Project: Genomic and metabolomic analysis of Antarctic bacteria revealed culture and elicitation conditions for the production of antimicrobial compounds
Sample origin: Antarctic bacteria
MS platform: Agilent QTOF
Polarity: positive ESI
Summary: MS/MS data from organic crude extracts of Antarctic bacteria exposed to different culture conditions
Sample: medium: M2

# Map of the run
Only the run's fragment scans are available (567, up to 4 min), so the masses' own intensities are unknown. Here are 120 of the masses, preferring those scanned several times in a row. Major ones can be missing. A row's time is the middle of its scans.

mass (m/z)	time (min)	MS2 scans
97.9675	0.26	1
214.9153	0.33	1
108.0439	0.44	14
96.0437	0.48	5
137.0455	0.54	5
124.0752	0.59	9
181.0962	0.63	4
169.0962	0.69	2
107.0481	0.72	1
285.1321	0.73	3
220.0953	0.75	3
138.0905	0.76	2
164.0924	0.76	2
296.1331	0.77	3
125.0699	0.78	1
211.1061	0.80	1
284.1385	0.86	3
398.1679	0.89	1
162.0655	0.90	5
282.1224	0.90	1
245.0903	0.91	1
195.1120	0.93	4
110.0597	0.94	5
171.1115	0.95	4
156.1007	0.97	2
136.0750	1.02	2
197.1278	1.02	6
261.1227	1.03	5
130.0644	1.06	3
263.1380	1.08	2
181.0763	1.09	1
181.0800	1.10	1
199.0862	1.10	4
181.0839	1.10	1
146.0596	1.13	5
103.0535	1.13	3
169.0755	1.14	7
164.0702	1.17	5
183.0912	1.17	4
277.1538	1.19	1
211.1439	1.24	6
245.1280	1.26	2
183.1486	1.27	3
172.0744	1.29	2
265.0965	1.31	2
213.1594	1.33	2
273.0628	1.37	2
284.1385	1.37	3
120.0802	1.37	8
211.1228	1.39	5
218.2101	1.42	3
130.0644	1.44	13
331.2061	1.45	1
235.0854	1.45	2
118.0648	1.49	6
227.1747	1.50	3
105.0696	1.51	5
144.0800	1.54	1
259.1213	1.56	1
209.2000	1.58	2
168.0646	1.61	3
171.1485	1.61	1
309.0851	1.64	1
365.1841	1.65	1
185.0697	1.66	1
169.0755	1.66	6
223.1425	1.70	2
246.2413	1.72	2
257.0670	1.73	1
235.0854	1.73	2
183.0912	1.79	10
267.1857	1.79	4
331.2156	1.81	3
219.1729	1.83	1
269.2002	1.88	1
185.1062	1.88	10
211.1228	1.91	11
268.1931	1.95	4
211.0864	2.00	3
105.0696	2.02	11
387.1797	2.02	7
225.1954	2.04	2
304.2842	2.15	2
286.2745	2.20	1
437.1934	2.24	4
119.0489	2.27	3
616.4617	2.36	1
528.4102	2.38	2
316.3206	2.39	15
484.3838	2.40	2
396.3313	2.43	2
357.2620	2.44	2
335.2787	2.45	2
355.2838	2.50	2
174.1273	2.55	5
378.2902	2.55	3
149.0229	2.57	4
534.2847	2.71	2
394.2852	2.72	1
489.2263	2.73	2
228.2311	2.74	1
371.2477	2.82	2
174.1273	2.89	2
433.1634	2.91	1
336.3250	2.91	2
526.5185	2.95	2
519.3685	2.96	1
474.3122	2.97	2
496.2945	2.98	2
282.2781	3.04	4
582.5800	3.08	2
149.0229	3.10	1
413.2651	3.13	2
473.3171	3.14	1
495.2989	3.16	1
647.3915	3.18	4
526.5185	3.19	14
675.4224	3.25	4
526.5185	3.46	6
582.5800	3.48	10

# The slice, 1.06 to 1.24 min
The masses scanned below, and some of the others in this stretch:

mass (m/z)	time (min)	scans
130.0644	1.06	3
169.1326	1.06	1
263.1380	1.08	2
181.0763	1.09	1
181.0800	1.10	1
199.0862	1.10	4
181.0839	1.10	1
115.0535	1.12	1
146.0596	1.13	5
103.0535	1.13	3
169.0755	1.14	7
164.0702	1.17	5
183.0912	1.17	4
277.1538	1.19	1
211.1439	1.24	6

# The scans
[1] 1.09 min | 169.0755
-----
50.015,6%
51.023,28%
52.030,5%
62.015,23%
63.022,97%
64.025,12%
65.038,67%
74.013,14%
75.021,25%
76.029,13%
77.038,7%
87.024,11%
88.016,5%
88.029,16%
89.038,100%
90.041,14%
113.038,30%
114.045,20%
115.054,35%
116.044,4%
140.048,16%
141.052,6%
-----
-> Tentatively Norharman, c1ccc2c(c1)[nH]c1cnccc12 (C11H8N2, [M+H]+). Confidence 0.53.
Assigned peaks: 51.023: C4H3+ | 63.022: C5H3+ | 65.038: C5H5+ | 77.038: C6H5+ | 89.038: C7H5+ | 113.038: C9H5+ | 115.054: C9H7+ | 140.048: C10H6N+
Candidates for C11H8N2 [M+H]+, with the chance of each: 53% Norharman, c1ccc2c(c1)[nH]c1cnccc12 | 4% C1=Cc2c[nH]c3cccc(c23)C=N1 | 43% something else

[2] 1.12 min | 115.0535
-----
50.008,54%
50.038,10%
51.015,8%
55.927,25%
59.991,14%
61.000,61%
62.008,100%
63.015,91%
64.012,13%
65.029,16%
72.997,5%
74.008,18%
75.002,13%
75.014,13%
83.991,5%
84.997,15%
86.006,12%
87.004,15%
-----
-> Ion formula probably C9H7+. May be an in-source fragment. Some main peaks are unassigned, so the spectrum may be mixed.

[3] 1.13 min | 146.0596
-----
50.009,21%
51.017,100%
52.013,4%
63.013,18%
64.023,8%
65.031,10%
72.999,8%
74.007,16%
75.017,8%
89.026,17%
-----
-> The ion is C9H8NO+. Some main peaks are unassigned, so the spectrum may be mixed.

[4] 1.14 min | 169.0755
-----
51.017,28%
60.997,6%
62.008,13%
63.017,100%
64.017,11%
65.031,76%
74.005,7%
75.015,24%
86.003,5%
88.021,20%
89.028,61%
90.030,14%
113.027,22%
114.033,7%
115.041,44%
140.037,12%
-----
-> The ion is C11H9N2+. A better scan would help confirm this. Some main peaks are unassigned, so the spectrum may be mixed.

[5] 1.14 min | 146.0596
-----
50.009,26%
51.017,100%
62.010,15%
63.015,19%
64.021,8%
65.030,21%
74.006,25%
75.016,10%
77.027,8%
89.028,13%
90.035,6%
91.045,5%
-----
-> The ion is C9H8NO+. Some main peaks are unassigned, so the spectrum may be mixed.

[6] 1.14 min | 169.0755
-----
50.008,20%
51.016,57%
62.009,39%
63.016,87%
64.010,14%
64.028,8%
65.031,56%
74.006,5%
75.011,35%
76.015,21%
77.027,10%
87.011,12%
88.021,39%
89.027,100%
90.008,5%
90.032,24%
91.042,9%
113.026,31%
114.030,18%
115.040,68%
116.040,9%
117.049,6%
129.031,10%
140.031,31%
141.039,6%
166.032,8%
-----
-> The ion is C11H9N2+. A better scan would help confirm this. Some main peaks are unassigned, so the spectrum may be mixed.

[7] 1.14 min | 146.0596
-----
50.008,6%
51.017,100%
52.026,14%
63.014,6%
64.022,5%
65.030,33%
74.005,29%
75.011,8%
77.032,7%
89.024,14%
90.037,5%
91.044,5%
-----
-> The ion is C9H8NO+. Some main peaks are unassigned, so the spectrum may be mixed.

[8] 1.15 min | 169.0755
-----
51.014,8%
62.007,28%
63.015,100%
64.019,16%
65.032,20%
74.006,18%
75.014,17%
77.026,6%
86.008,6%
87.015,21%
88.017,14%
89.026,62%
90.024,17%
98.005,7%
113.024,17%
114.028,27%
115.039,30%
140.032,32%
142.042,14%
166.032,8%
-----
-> The ion is C11H9N2+. A better scan would help confirm this. Some main peaks are unassigned, so the spectrum may be mixed.

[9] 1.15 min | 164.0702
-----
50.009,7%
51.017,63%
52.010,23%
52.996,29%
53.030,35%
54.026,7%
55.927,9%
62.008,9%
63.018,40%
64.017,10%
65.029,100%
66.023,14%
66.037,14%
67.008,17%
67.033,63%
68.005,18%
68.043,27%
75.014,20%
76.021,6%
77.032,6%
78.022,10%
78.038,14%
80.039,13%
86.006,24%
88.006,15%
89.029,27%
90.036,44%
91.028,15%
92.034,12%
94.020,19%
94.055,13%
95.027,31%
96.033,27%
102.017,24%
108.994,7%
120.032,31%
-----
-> Ion formula probably C9H10NO2+. A better scan would help confirm this. Some main peaks are unassigned, so the spectrum may be mixed.

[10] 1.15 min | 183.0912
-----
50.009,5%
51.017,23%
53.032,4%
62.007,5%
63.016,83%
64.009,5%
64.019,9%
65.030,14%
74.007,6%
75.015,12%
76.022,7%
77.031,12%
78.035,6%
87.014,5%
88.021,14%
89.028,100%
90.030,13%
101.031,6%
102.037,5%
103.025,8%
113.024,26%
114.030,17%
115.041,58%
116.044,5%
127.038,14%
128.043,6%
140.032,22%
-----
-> Ion formula probably C12H11N2+. A better scan would help confirm this. Some main peaks are unassigned, so the spectrum may be mixed.

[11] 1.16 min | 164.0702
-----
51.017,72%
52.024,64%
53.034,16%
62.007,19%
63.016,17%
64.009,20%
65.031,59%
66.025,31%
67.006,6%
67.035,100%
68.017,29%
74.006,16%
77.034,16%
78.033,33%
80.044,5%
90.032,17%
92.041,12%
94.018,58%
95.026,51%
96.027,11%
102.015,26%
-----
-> Ion formula probably C9H10NO2+. A better scan would help confirm this. Some main peaks are unassigned, so the spectrum may be mixed.

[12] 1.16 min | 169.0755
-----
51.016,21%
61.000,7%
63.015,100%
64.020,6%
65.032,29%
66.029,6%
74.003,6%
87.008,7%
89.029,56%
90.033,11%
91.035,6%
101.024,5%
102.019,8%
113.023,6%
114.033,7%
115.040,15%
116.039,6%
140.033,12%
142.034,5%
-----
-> The ion is C11H9N2+. A better scan would help confirm this. Some main peaks are unassigned, so the spectrum may be mixed.

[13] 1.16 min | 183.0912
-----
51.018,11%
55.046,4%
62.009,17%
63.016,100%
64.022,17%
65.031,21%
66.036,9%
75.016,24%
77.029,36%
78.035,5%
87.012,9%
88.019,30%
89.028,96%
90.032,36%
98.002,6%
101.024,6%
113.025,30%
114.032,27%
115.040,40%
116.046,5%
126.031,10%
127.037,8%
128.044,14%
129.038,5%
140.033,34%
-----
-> Ion formula probably C12H11N2+. A better scan would help confirm this. Some main peaks are unassigned, so the spectrum may be mixed.

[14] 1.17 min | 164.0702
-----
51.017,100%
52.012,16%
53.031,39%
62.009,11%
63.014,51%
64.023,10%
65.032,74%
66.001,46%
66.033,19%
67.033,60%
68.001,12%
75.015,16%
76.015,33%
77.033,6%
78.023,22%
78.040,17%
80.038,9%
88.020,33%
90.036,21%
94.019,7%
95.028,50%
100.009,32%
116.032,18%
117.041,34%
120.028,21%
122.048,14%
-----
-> The ion is C9H10NO2+. A better scan would help confirm this. Some main peaks are unassigned, so the spectrum may be mixed.

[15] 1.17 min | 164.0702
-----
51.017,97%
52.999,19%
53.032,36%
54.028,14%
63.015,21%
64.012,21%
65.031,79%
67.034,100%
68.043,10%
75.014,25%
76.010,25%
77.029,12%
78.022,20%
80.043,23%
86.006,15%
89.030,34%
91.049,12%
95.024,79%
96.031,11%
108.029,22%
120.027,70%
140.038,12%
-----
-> Ion formula probably C9H10NO2+. A better scan would help confirm this. Some main peaks are unassigned, so the spectrum may be mixed.

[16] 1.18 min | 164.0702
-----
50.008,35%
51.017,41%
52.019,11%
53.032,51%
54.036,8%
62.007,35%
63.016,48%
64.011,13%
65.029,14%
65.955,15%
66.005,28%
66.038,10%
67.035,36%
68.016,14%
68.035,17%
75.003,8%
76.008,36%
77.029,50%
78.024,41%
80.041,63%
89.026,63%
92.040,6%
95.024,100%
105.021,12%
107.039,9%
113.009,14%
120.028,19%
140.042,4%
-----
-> Ion formula probably C9H10NO2+. A better scan would help confirm this. Some main peaks are unassigned, so the spectrum may be mixed.

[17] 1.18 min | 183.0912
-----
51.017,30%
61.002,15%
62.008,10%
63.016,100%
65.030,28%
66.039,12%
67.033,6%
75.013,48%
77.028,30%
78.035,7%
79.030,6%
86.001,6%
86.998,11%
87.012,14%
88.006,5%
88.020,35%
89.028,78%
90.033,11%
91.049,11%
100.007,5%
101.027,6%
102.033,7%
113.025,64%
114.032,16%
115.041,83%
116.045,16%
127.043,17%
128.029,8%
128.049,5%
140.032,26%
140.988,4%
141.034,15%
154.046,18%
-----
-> Ion formula probably C12H11N2+. A better scan would help confirm this. Some main peaks are unassigned, so the spectrum may be mixed.

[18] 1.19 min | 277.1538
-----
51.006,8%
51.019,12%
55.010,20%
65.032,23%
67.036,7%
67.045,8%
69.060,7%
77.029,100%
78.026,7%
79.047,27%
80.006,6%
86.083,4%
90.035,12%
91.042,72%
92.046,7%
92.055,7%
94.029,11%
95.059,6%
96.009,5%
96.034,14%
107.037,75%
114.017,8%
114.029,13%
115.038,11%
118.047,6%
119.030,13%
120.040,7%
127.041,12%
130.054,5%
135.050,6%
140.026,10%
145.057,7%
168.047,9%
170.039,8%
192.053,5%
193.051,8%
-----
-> Likely formula C15H20N2O3 ([M+H]+, ion C15H21N2O3+). A better scan would help confirm this. Confidence 0.89.
Assigned peaks: 90.035: C6H4N+ | 94.029: C5H4NO+ | 95.059: C5H7N2+ | 96.009: C4H2NO2+ | 115.038: C5H7O3+
Candidates for C15H20N2O3 [M+H]+, with the chance of each: 20% Cyclo(Tyr-Leu), CC(C)CC1NC(=O)C(Cc2ccc(O)cc2)NC1=O | 80% something else

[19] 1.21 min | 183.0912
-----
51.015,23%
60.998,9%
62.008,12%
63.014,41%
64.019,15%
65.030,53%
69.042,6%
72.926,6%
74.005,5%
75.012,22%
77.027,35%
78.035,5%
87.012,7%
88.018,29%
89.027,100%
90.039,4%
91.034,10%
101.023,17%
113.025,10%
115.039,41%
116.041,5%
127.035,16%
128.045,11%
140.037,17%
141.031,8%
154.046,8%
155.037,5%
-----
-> The ion is C12H11N2+. A better scan would help confirm this. Some main peaks are unassigned, so the spectrum may be mixed.

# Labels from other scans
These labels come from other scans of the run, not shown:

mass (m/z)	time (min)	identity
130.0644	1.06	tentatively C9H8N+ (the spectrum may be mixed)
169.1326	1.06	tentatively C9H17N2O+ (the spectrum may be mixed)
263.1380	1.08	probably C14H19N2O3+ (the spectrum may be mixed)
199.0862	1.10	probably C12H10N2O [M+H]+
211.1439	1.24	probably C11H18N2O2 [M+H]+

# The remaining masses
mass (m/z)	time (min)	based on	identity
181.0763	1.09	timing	probably [M+H-H2O]+ of the molecule that gives 199.0862 (C12H10N2O)
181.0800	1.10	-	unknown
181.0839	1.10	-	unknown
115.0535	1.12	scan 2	tentatively C9H7+ (the spectrum may be mixed)
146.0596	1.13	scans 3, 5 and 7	probably C9H8NO+ (the spectrum may be mixed)
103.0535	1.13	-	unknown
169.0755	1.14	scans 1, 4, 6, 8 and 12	tentatively Norharman, C11H8N2 [M+H]+
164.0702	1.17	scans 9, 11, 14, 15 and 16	tentatively C9H10NO2+ (the spectrum may be mixed)
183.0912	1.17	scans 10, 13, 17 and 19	tentatively C12H11N2+ (the spectrum may be mixed)
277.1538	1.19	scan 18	probably C15H20N2O3 [M+H]+

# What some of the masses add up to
- At 1.10 min, 2 masses probably come from one molecule, C12H10N2O: 199.0862 [M+H]+ and 181.0763 [M+H-H2O]+.